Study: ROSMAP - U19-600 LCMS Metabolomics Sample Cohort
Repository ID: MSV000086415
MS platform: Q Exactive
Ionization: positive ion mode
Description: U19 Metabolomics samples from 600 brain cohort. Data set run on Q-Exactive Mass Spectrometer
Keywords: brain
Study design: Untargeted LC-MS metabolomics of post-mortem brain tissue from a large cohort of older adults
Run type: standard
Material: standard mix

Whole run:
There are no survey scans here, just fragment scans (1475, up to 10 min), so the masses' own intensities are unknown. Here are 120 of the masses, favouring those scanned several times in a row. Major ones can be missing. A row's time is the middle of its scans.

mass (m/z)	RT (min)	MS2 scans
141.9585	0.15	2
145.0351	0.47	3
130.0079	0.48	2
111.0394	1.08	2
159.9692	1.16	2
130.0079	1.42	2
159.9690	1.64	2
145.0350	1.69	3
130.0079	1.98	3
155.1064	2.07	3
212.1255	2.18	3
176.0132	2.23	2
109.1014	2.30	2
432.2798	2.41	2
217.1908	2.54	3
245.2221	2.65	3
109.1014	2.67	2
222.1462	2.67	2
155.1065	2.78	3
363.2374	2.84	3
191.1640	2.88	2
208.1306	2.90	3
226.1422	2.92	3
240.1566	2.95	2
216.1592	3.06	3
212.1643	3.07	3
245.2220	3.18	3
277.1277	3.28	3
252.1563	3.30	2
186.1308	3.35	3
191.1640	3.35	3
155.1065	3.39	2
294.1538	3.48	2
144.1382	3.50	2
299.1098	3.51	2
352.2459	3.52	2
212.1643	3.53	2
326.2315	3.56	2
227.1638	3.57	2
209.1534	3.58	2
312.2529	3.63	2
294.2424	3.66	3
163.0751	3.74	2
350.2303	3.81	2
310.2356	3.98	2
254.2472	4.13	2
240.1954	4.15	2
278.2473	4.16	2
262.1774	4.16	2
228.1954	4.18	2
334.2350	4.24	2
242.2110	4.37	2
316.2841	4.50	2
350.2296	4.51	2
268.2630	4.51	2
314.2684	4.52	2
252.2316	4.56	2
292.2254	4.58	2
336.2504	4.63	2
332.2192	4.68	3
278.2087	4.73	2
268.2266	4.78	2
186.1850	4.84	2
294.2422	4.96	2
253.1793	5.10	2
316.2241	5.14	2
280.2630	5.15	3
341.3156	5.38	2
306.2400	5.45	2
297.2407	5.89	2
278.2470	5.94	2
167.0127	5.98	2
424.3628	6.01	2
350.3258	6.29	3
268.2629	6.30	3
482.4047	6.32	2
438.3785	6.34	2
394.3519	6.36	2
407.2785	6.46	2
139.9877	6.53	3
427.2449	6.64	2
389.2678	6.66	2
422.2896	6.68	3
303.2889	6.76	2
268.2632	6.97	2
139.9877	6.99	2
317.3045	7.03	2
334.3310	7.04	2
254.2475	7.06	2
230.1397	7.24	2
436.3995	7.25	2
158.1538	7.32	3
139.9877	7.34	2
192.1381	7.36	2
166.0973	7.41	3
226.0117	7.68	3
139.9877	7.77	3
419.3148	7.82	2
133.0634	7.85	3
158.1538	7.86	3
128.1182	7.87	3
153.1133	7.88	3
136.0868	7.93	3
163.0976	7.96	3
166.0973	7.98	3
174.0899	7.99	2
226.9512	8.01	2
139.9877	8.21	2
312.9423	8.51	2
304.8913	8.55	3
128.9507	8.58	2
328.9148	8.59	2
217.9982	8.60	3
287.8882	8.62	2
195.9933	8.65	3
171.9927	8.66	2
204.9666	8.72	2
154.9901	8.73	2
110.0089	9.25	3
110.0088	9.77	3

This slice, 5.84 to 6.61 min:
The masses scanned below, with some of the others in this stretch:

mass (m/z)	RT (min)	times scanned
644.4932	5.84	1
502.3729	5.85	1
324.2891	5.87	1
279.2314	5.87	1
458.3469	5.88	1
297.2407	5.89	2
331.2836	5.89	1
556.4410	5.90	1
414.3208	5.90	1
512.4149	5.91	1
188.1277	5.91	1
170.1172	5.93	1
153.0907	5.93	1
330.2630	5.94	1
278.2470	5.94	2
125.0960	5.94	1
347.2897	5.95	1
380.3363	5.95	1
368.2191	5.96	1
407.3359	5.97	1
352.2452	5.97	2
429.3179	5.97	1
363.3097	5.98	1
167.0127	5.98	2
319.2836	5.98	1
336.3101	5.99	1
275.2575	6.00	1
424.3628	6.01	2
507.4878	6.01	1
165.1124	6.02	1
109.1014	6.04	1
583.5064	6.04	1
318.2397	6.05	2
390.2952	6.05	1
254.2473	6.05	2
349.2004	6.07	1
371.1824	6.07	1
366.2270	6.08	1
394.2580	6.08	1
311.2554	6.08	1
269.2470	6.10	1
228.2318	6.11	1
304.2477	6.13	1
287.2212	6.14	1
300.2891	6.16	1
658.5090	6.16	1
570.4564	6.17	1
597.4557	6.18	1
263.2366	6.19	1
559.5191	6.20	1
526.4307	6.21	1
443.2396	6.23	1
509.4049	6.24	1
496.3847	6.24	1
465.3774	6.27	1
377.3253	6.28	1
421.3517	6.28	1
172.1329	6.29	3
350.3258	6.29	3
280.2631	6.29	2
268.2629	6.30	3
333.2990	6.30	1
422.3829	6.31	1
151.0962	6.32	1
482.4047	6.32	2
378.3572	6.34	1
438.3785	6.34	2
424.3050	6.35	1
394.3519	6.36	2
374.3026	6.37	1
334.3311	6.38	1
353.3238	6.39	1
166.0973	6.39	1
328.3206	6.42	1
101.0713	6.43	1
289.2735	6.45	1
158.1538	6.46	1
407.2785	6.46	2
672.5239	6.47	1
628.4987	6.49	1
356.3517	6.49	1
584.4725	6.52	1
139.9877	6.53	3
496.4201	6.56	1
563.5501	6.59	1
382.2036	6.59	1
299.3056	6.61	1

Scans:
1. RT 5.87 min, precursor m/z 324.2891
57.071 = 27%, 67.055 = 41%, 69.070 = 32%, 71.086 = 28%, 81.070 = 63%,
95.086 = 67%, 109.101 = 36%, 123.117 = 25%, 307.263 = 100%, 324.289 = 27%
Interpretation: Likely formula C20H34O2 ([M+NH4]+, ion C20H38NO2+). Estimated probability 0.84.
Fragment ions: 57.071: C4H9+ | 67.055: C5H7+ | 69.070: C5H9+ | 71.086: C5H11+ | 81.070: C6H9+ | 95.086: C7H11+ | 109.101: C8H13+ | 123.117: C9H15+ | 307.263: C20H35O2+ | 324.289: C20H38NO2+ precursor

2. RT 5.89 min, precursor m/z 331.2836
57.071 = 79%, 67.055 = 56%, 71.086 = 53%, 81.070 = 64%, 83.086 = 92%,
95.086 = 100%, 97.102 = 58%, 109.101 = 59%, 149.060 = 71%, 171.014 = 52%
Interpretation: Likely formula C19H38O4 ([M+H]+, ion C19H39O4+). Estimated probability 0.95.
Fragment ions: 57.071: C4H9+ | 67.055: C5H7+ | 71.086: C5H11+ | 81.070: C6H9+ | 83.086: C6H11+ | 95.086: C7H11+ | 97.102: C7H13+ | 109.101: C8H13+

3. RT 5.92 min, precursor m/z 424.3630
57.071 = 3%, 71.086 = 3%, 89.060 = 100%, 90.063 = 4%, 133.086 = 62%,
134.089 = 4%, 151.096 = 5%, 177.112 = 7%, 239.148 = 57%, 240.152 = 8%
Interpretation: Likely Laureth-5, CCCCCCCCCCCCOCCOCCOCCOCCOCCO or a close isomer (C22H46O6, [M+NH4]+). Estimated probability 0.78. Class: Organooxygen compounds.
Fragment ions: 151.096: C6H15O4+ | 239.148: C10H23O6+
Chance of each structure for C22H46O6 [M+NH4]+: Laureth-5, CCCCCCCCCCCCOCCOCCOCCOCCOCCO, p=0.49 | CCCCCCCCCCC(C)OCCOCCOCCOCCOCCO, p=0.17 | CCCCCCCCCC(CC)OCCOCCOCCOCCOCCO, p=0.09 | CCCCCCCC(CCCC)OCCOCCOCCOCCOCCO, p=0.04 | not listed, p=0.21

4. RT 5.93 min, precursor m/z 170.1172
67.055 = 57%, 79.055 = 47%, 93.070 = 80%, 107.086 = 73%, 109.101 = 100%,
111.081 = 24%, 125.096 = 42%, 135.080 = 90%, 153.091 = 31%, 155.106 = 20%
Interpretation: Tentative composition C9H16NO2+. Estimated probability 0.87.
Fragment ions: 67.055: C5H7+ | 79.055: C6H7+ | 93.070: C7H9+ | 107.086: C8H11+ | 109.101: C8H13+ | 111.081: C7H11O+ | 125.096: C8H13O+ | 135.080: C9H11O+ | 153.091: C9H13O2+

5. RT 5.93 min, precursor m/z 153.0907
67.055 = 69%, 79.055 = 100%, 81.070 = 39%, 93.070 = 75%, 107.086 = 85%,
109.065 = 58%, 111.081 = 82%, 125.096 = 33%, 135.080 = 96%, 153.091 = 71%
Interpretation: Composition C9H13O2+; not identified further. Estimated probability 1.00.
Fragment ions: 67.055: C5H7+ | 79.055: C6H7+ | 81.070: C6H9+ | 93.070: C7H9+ | 107.086: C8H11+ | 109.065: C7H9O+ | 111.081: C7H11O+ | 125.096: C8H13O+ | 135.080: C9H11O+ | 153.091: C9H13O2+ precursor

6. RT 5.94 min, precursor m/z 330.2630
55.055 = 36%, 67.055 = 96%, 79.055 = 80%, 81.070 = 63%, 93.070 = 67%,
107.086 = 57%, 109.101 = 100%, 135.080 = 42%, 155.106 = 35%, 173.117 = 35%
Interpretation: Composition C18H36NO4+; not identified further. Estimated probability 0.96.
Fragment ions: 55.055: C4H7+ | 67.055: C5H7+ | 79.055: C6H7+ | 81.070: C6H9+ | 93.070: C7H9+ | 107.086: C8H11+ | 109.101: C8H13+ | 135.080: C9H11O+ | 155.106: C9H15O2+ | 173.117: C9H17O3+

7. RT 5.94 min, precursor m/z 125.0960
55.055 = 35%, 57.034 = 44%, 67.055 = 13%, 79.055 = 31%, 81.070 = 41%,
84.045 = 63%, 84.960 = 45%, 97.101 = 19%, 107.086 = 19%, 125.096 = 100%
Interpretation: Likely formula C8H12O ([M+H]+, ion C8H13O+). Estimated probability 0.75.
Fragment ions: 55.055: C4H7+ | 57.034: C3H5O+ | 67.055: C5H7+ | 79.055: C6H7+ | 81.070: C6H9+ | 97.101: C7H13+ | 107.086: C8H11+ | 125.096: C8H13O+ precursor

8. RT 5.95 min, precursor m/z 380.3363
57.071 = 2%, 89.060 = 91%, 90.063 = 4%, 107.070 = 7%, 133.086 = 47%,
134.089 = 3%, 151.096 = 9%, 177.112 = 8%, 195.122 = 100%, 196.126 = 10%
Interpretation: [M+NH4]+ of C20H42O5; a weak lead is 3,6,9,12-Tetraoxatetracosan-1-ol, CCCCCCCCCCCCOCCOCCOCCOCCO or something close to it. Estimated probability 0.69. Class: Organooxygen compounds.
Fragment ions: 107.070: C4H11O3+ | 151.096: C6H15O4+ | 195.122: C8H19O5+

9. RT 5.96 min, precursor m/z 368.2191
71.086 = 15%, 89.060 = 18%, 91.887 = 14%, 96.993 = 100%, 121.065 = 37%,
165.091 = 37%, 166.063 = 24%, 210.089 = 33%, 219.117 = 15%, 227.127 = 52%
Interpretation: Composition C18H35KNO4+; not identified further. This ion alone may not settle the call. Estimated probability 0.92.
Fragment ions: 71.086: C5H11+ | 96.993: C4HO3+ | 121.065: C8H9O+ | 165.091: C10H13O2+ | 166.063: C7H13KNO+ | 210.089: C9H17KNO2+ | 227.127: C12H19O4+

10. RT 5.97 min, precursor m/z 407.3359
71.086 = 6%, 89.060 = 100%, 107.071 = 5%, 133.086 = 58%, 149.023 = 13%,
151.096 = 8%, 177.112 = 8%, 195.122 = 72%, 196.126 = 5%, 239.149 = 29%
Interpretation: Elutes with scan 3, and together they fit one molecule, C22H46O6, as [M+NH4]+ there and [M+H]+ here. [M+H]+ of C22H46O6. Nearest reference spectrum Laureth-5, CCCCCCCCCCCCOCCOCCOCCOCCOCCO; the fit is partial, so an isomer is as likely. Chain isomers are possible. (Organic oxygen compounds > Organooxygen compounds).
Fragment ions: 71.086: C5H11+ | 151.096: C6H15O4+ | 195.122: C8H19O5+ | 239.149: C10H23O6+

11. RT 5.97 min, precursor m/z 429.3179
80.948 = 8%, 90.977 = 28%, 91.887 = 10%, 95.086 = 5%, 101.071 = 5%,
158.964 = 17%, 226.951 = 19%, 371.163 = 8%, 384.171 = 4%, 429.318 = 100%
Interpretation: Comes out with scan 3, and the two masses fit one molecule, C22H46O6, as [M+NH4]+ there and [M+Na]+ here. The ion is then C22H46NaO6+.

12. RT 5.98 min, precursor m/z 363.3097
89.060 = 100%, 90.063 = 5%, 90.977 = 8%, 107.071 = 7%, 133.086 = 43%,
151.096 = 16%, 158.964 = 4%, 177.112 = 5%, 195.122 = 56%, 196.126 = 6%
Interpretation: Appears at about the same time as scan 8, and the two masses fit one molecule, C20H42O5, as [M+NH4]+ there and [M+H]+ here. The ion is then C20H43O5+.
Fragment ions: 107.071: C4H11O3+ | 151.096: C6H15O4+ | 195.122: C8H19O5+

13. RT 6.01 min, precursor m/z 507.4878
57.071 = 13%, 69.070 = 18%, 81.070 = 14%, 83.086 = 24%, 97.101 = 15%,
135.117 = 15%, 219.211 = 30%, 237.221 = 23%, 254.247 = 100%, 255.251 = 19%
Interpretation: Composition C32H63N2O2+; not identified further. Estimated probability 0.92.
Fragment ions: 57.071: C4H9+ | 69.070: C5H9+ | 81.070: C6H9+ | 83.086: C6H11+ | 97.101: C7H13+ | 135.117: C10H15+ | 219.211: C16H27+ | 237.221: C16H29O+ | 254.247: C16H32NO+

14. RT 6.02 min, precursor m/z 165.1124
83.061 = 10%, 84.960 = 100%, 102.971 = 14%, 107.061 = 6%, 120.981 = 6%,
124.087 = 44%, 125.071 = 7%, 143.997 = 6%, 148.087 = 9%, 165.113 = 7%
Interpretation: Tentative composition C8H13N4+. Some main peaks are unassigned, so the spectrum may be mixed.

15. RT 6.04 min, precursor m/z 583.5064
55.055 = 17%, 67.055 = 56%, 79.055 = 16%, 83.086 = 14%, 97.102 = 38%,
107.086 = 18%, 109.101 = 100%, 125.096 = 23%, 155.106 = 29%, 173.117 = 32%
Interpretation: Low-mass fragments fit 173.117 C9H17O3+, 125.096 C8H13O+, 109.101 C8H13+, 107.086 C8H11+, 97.102 C7H13+, 83.086 C6H11+, 79.055 C6H7+, 67.055 C5H7+.

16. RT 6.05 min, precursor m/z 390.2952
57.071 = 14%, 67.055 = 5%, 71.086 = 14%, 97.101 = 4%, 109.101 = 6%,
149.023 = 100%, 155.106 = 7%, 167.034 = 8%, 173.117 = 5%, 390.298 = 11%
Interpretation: Low-mass fragments fit 173.117 C9H17O3+, 155.106 C9H15O2+, 109.101 C8H13+, 71.086 C5H11+, 67.055 C5H7+.

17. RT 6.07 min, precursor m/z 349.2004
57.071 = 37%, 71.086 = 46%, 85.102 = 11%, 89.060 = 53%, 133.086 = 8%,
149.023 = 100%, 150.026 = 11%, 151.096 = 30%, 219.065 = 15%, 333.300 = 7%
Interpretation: Likely formula C20H28O5 ([M+H]+, ion C20H29O5+). Estimated probability 0.98.
Fragment ions: 57.071: C4H9+ | 71.086: C5H11+ | 85.102: C6H13+ | 149.023: C8H5O3+ | 151.096: C6H15O4+ | 219.065: C12H11O4+

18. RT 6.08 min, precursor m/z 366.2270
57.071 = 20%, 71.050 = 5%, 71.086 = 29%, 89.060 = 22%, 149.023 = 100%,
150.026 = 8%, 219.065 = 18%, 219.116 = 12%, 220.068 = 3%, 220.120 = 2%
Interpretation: Elutes with scan 17, and together they fit one molecule, C20H28O5, as [M+H]+ there and [M+NH4]+ here. So this ion is probably C20H32NO5+.
Fragment ions: 57.071: C4H9+ | 71.050: C4H7O+ | 71.086: C5H11+ | 149.023: C8H5O3+ | 219.116: C17H15+

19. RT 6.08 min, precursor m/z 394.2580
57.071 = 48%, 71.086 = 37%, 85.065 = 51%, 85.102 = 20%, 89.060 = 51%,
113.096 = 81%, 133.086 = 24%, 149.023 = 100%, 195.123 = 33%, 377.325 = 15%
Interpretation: Likely formula C22H32O5 ([M+NH4]+, ion C22H36NO5+). Estimated probability 0.82.
Fragment ions: 57.071: C4H9+ | 71.086: C5H11+ | 85.065: C5H9O+ | 85.102: C6H13+ | 113.096: C7H13O+ | 149.023: C8H5O3+ | 195.123: C8H19O5+

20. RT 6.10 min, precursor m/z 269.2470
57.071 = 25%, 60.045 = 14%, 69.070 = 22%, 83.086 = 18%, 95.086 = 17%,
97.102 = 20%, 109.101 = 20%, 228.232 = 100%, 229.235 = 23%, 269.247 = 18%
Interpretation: Composition C17H33O2+; not identified further. Estimated probability 0.99.
Fragment ions: 57.071: C4H9+ | 69.070: C5H9+ | 83.086: C6H11+ | 95.086: C7H11+ | 97.102: C7H13+ | 109.101: C8H13+ | 269.247: C17H33O2+ precursor

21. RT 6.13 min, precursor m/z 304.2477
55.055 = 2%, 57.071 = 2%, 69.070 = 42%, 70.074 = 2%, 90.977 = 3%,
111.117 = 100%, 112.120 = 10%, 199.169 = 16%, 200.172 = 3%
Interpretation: Composition C16H34NO4+; not identified further. Estimated probability 1.00. Class: Carboxylic acids and derivatives.
Fragment ions: 69.070: C5H9+ | 111.117: C8H15+ | 199.169: C12H23O2+

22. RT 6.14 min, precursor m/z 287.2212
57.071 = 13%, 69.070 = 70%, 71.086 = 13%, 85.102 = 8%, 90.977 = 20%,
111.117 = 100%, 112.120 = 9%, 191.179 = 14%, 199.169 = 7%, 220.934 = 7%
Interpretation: Likely 2,2,4-Trimethyl-1,3-pentadienol diisobutyrate, CC(C)C(=O)OCC(C)(C)C(OC(=O)C(C)C)C(C)C (C16H30O4, [M+H]+). Estimated probability 0.76. Class: Carboxylic acids and derivatives.
Fragment ions: 57.071: C4H9+ | 69.070: C5H9+ | 71.086: C5H11+ | 85.102: C6H13+ | 111.117: C8H15+ | 191.179: C14H23+ | 199.169: C12H23O2+
Chance of each structure for C16H30O4 [M+H]+: 2,2,4-Trimethyl-1,3-pentadienol diisobutyrate, CC(C)C(=O)OCC(C)(C)C(OC(=O)C(C)C)C(C)C, p=0.76 | 2,4,4-trimethylpentane-1,3-diyl bis(2-methylpropanoate), CC(C)C(=O)OCC(C)C(OC(=O)C(C)C)C(C)(C)C, p=0.05 | not listed, p=0.19

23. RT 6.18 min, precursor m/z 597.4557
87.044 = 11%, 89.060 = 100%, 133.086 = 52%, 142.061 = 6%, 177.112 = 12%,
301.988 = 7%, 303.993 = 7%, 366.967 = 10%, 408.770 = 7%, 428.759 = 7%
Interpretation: Likely formula C31H64O10 ([M+H]+, ion C31H65O10+). Estimated probability 0.89.
Fragment ions: 87.044: C4H7O2+ | 89.060: C4H9O2+ | 133.086: C6H13O3+ | 177.112: C8H17O4+
Chance of each structure for C31H64O10 [M+H]+: CCCCCCCCCCCCCOCCOCCOCCOCCOCCOCCOCCOCCOCCO, p=0.15 | not listed, p=0.85

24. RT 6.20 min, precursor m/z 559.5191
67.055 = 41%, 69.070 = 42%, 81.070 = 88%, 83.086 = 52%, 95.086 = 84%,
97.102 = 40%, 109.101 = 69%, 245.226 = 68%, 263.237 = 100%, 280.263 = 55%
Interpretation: Composition C36H67N2O2+; not identified further. Estimated probability 0.95.
Fragment ions: 67.055: C5H7+ | 69.070: C5H9+ | 81.070: C6H9+ | 83.086: C6H11+ | 95.086: C7H11+ | 97.102: C7H13+ | 109.101: C8H13+ | 245.226: C18H29+ | 263.237: C18H31O+ | 280.263: C18H34NO+

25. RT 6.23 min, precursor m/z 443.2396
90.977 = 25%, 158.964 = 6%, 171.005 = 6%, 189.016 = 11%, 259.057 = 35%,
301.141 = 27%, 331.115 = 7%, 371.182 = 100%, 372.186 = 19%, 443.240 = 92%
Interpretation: Likely formula C24H36O6 ([M+Na]+, ion C24H36NaO6+). Estimated probability 0.91. Class: Benzene and substituted derivatives.
Fragment ions: 189.016: C8H6NaO4+ | 259.057: C12H12NaO5+ | 301.141: C16H22NaO4+ | 331.115: C16H20NaO6+ | 371.182: C20H28NaO5+ | 443.240: C24H36NaO6+ precursor

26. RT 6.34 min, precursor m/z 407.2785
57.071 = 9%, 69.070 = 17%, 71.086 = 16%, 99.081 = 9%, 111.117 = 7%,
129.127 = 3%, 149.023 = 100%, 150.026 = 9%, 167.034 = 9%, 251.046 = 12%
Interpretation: Likely formula C24H38O5 ([M+H]+, ion C24H39O5+). Estimated probability 0.75.
Fragment ions: 57.071: C4H9+ | 69.070: C5H9+ | 71.086: C5H11+ | 99.081: C6H11O+ | 111.117: C8H15+ | 149.023: C8H5O3+ | 167.034: C8H7O4+

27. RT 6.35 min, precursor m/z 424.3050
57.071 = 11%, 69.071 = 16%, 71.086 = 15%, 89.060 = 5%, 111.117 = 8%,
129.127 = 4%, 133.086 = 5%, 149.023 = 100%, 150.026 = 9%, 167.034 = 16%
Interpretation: Likely formula C24H38O5 ([M+NH4]+, ion C24H42NO5+). Estimated probability 0.98. Class: Benzene and substituted derivatives.
Fragment ions: 57.071: C4H9+ | 69.071: C5H9+ | 71.086: C5H11+ | 111.117: C8H15+ | 129.127: C8H17O+ | 149.023: C8H5O3+ | 167.034: C8H7O4+

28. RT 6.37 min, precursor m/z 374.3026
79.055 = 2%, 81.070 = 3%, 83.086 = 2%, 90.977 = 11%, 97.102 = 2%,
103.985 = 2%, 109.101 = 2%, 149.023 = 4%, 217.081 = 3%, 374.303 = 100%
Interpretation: Composition C22H41NNaO2+; not identified further. This ion alone may not settle the call.

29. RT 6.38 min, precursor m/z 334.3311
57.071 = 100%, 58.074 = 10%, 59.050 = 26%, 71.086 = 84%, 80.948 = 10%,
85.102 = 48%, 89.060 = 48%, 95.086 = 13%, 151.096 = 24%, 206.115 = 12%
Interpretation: Likely formula C19H40O3 ([M+NH4]+, ion C19H44NO3+). Estimated probability 0.90.
Fragment ions: 57.071: C4H9+ | 59.050: C3H7O+ | 71.086: C5H11+ | 85.102: C6H13+ | 95.086: C7H11+

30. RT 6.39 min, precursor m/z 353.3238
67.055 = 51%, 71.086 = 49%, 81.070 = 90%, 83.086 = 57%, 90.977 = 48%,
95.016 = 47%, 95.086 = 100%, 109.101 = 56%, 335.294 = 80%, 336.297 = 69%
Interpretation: Tentatively the lipid FA 22:3 (C22H38O2, [M+NH4]+). What was isolated is the M+1 isotope of that ion. Estimated probability 0.59.

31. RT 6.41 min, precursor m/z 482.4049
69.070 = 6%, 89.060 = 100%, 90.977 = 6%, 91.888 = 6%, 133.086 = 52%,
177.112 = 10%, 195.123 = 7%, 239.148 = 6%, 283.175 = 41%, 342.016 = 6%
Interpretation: Likely formula C25H52O7 ([M+NH4]+, ion C25H56NO7+). Estimated probability 0.95. Class: Organooxygen compounds.
Fragment ions: 69.070: C5H9+ | 195.123: C8H19O5+ | 239.148: C10H23O6+ | 283.175: C12H27O7+
Chance of each structure for C25H52O7 [M+NH4]+: CCCCCCCCCCCCCOCCOCCOCCOCCOCCOCCO, p=0.50 | not listed, p=0.50

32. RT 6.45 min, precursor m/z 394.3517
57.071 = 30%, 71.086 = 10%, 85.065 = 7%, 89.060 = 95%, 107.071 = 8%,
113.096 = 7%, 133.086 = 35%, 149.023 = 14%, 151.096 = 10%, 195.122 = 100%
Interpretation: Likely formula C21H44O5 ([M+NH4]+, ion C21H48NO5+). Estimated probability 0.95. Class: Organooxygen compounds.
Fragment ions: 57.071: C4H9+ | 71.086: C5H11+ | 85.065: C5H9O+ | 107.071: C4H11O3+ | 113.096: C7H13O+ | 151.096: C6H15O4+ | 195.122: C8H19O5+

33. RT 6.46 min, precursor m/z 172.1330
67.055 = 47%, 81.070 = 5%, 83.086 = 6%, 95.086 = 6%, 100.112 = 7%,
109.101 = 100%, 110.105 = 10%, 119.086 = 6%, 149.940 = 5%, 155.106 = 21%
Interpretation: Likely formula C9H14O2 ([M+NH4]+, ion C9H18NO2+). Estimated probability 0.94.
Fragment ions: 67.055: C5H7+ | 81.070: C6H9+ | 83.086: C6H11+ | 95.086: C7H11+ | 109.101: C8H13+ | 119.086: C9H11+ | 155.106: C9H15O2+

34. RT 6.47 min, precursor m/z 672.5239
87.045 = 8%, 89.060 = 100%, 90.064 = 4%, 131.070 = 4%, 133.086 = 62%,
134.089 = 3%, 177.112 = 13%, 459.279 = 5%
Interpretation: Likely formula C34H70O11 ([M+NH4]+, ion C34H74NO11+). Estimated probability 0.91. Class: Organooxygen compounds.
Fragment ions: 87.045: C4H7O2+ | 89.060: C4H9O2+ | 133.086: C6H13O3+ | 177.112: C8H17O4+
Chance of each structure for C34H70O11 [M+NH4]+: CCCCCCCCCCCCCCOCCOCCOCCOCCOCCOCCOCCOCCOCCOCCO, p=0.28 | CCCCCCCCCCCCC(C)OCCOCCOCCOCCOCCOCCOCCOCCOCCOCCO (in silico), p=0.05 | not listed, p=0.67

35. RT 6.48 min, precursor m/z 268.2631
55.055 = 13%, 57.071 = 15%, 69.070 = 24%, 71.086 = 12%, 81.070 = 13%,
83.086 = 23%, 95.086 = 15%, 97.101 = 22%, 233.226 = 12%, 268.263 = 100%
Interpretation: Composition C17H34NO+; not identified further. Estimated probability 1.00.
Fragment ions: 55.055: C4H7+ | 57.071: C4H9+ | 69.070: C5H9+ | 71.086: C5H11+ | 81.070: C6H9+ | 83.086: C6H11+ | 95.086: C7H11+ | 97.101: C7H13+ | 233.226: C17H29+ | 268.263: C17H34NO+ precursor

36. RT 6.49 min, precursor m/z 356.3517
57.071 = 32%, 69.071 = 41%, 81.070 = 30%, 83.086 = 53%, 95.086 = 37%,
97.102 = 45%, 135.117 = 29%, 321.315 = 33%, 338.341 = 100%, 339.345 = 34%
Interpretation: Likely formula C22H45NO2 ([M+H]+, ion C22H46NO2+). Estimated probability 0.92.
Fragment ions: 57.071: C4H9+ | 69.071: C5H9+ | 81.070: C6H9+ | 83.086: C6H11+ | 95.086: C7H11+ | 97.102: C7H13+ | 135.117: C10H15+ | 321.315: C22H41O+ | 338.341: C22H44NO+

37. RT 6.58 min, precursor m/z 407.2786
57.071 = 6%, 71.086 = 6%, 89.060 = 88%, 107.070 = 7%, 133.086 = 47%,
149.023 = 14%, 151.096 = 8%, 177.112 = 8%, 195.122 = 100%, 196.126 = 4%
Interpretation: Composition C24H39O5+; not identified further. This ion alone may not settle the call. Estimated probability 0.95.
Fragment ions: 57.071: C4H9+ | 71.086: C5H11+ | 107.070: C4H11O3+ | 149.023: C8H5O3+ | 151.096: C6H15O4+ | 195.122: C8H19O5+

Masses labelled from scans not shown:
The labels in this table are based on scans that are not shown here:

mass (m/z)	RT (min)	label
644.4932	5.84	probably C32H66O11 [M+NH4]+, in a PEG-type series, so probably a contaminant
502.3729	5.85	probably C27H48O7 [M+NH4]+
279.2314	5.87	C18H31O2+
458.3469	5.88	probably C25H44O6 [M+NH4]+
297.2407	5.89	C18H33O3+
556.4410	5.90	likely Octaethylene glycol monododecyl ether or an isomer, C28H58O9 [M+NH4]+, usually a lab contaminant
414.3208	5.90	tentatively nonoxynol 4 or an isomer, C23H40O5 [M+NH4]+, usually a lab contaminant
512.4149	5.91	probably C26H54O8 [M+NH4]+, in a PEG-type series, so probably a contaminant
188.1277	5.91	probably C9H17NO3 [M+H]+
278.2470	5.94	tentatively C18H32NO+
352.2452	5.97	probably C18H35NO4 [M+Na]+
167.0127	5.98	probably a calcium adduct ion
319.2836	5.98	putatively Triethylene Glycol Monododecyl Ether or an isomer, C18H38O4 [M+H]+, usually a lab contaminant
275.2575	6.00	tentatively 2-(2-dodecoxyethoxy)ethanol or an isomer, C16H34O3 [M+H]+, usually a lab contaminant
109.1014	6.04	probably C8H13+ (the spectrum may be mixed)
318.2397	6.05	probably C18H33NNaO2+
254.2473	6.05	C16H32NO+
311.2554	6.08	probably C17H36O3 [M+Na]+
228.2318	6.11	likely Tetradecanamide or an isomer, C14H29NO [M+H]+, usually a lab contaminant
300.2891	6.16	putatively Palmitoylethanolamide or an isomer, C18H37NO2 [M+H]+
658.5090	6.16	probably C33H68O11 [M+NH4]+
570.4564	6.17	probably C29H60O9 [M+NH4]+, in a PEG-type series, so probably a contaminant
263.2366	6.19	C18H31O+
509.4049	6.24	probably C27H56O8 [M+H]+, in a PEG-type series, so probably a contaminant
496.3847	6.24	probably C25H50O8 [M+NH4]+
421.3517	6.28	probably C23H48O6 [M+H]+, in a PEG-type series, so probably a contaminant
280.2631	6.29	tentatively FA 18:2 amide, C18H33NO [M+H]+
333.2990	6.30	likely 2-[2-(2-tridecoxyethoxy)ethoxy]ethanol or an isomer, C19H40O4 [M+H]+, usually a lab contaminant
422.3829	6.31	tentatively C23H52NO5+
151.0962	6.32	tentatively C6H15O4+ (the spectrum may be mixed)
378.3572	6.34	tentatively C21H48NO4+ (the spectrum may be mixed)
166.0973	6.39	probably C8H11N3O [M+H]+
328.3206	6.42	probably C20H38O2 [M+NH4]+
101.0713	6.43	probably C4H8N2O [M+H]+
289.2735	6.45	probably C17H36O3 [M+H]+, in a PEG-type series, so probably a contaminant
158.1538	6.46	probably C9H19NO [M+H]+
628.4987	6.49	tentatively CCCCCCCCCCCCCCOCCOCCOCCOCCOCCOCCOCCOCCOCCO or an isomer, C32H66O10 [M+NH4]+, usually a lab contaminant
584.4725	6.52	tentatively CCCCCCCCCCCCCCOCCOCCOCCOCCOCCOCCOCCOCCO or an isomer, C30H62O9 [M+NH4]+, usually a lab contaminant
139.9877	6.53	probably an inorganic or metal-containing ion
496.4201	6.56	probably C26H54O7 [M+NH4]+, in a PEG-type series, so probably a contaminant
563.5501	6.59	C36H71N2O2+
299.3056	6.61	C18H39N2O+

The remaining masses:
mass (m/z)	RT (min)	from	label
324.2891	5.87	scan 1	probably C20H34O2 [M+NH4]+
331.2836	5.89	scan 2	probably C19H38O4 [M+H]+
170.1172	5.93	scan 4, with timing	probably [M+H-H2O]+ of the molecule that gives 188.1277 (C9H17NO3)
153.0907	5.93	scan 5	C9H13O2+
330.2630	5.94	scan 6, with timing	probably [M+H]+ of the molecule that gives 352.2452 (C18H35NO4)
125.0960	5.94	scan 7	probably C8H12O [M+H]+
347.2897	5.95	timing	probably [M+NH4]+ of the molecule that gives 352.2452 (C18H35NO4)
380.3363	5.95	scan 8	tentatively 3,6,9,12-Tetraoxatetracosan-1-ol or an isomer, C20H42O5 [M+NH4]+, usually a lab contaminant
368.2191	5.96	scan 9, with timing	probably [M+K]+ of the molecule that gives 352.2452 (C18H35NO4)
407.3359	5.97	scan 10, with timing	probably [M+H]+ of the molecule that gives 424.3628 (likely Laureth-5 or an isomer), usually a lab contaminant
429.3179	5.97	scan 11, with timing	probably [M+Na]+ of the molecule that gives 424.3628 (likely Laureth-5 or an isomer), usually a lab contaminant
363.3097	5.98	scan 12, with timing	probably [M+H]+ of the molecule that gives 380.3363 (tentatively 3,6,9,12-Tetraoxatetracosan-1-ol or an isomer), usually a lab contaminant
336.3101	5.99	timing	probably [M+NH4]+ of the molecule that gives 319.2836 (putatively Triethylene Glycol Monododecyl Ether or an isomer), usually a lab contaminant
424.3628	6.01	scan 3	likely Laureth-5 or an isomer, C22H46O6 [M+NH4]+, usually a lab contaminant
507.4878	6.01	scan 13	C32H63N2O2+
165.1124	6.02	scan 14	tentatively C8H13N4+ (the spectrum may be mixed)
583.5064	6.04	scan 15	no label
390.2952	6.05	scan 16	no label
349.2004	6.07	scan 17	probably C20H28O5 [M+H]+
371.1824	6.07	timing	probably [M+Na]+ of the molecule that gives 349.2004 (C20H28O5)
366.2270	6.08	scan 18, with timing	probably [M+NH4]+ of the molecule that gives 349.2004 (C20H28O5)
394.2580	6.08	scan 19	probably C22H32O5 [M+NH4]+
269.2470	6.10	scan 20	C17H33O2+
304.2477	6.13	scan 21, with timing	probably [M+NH4]+ of the molecule that gives 287.2212 (C16H30O4), usually a lab contaminant
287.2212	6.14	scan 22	likely 2,2,4-Trimethyl-1,3-pentadienol diisobutyrate, C16H30O4 [M+H]+, usually a lab contaminant
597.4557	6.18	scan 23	probably C31H64O10 [M+H]+
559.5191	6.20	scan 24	C36H67N2O2+
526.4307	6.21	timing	probably [M+NH4]+ of the molecule that gives 509.4049 (C27H56O8), in a PEG-type series, so probably a contaminant
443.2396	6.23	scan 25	probably C24H36O6 [M+Na]+
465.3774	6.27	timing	probably [M+H]+ of the molecule that gives 482.4047 (C25H52O7), in a PEG-type series, so probably a contaminant
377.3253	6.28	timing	probably [M+H]+ of the molecule that gives 394.3519 (C21H44O5), in a PEG-type series, so probably a contaminant
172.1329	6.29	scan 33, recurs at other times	probably C9H14O2 [M+NH4]+ (perhaps background, or a peak's tail)
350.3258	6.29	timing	probably [M+NH4]+ of the molecule that gives 333.2990 (likely 2-[2-(2-tridecoxyethoxy)ethoxy]ethanol or an isomer), usually a lab contaminant
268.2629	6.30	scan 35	C17H34NO+
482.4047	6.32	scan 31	probably C25H52O7 [M+NH4]+, in a PEG-type series, so probably a contaminant
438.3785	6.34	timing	probably [M+NH4]+ of the molecule that gives 421.3517 (C23H48O6), in a PEG-type series, so probably a contaminant
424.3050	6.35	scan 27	probably C24H38O5 [M+NH4]+
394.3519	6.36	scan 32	probably C21H44O5 [M+NH4]+, in a PEG-type series, so probably a contaminant
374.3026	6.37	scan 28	probably C22H41NNaO2+
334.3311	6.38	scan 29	probably C19H40O3 [M+NH4]+
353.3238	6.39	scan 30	perhaps an isotope peak of C22H42NO2+
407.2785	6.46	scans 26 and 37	probably C24H38O5 [M+H]+
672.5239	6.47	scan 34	probably C34H70O11 [M+NH4]+, in a PEG-type series, so probably a contaminant
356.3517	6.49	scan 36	probably C22H45NO2 [M+H]+
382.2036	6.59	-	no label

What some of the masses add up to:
- At 5.91 min, 2 masses probably come from one molecule, C9H17NO3: 188.1277 [M+H]+ and 170.1172 [M+H-H2O]+.
- At 5.95 min, 2 masses probably come from one molecule, tentatively 3,6,9,12-Tetraoxatetracosan-1-ol or an isomer (C20H42O5), usually a lab contaminant: 380.3363 [M+NH4]+ and 363.3097 [M+H]+.
- At 5.97 min, 4 masses probably come from one molecule, C18H35NO4: 352.2452 [M+Na]+, 330.2630 [M+H]+, 347.2897 [M+NH4]+ and 368.2191 [M+K]+.
- At 5.98 min, 2 masses probably come from one molecule, putatively Triethylene Glycol Monododecyl Ether or an isomer (C18H38O4), usually a lab contaminant: 319.2836 [M+H]+ and 336.3101 [M+NH4]+.
- At 6.01 min, 3 masses probably come from one molecule, likely Laureth-5 or an isomer (C22H46O6), usually a lab contaminant: 424.3628 [M+NH4]+, 407.3359 [M+H]+ and 429.3179 [M+Na]+.
- At 6.07 min, 3 masses probably come from one molecule, C20H28O5: 349.2004 [M+H]+, 371.1824 [M+Na]+ and 366.2270 [M+NH4]+.
- At 6.14 min, 2 masses probably come from one molecule, likely 2,2,4-Trimethyl-1,3-pentadienol diisobutyrate (C16H30O4), usually a lab contaminant: 287.2212 [M+H]+ and 304.2477 [M+NH4]+.
- At 6.24 min, 2 masses probably come from one molecule, C27H56O8, in a PEG-type series, so probably a contaminant: 509.4049 [M+H]+ and 526.4307 [M+NH4]+.
- At 6.28 min, 2 masses probably come from one molecule, C23H48O6, in a PEG-type series, so probably a contaminant: 421.3517 [M+H]+ and 438.3785 [M+NH4]+.
- At 6.30 min, 2 masses probably come from one molecule, likely 2-[2-(2-tridecoxyethoxy)ethoxy]ethanol or an isomer (C19H40O4), usually a lab contaminant: 333.2990 [M+H]+ and 350.3258 [M+NH4]+.
- At 6.32 min, 2 masses probably come from one molecule, C25H52O7, in a PEG-type series, so probably a contaminant: 482.4047 [M+NH4]+ and 465.3774 [M+H]+.
- At 6.36 min, 2 masses probably come from one molecule, C21H44O5, in a PEG-type series, so probably a contaminant: 394.3519 [M+NH4]+ and 377.3253 [M+H]+.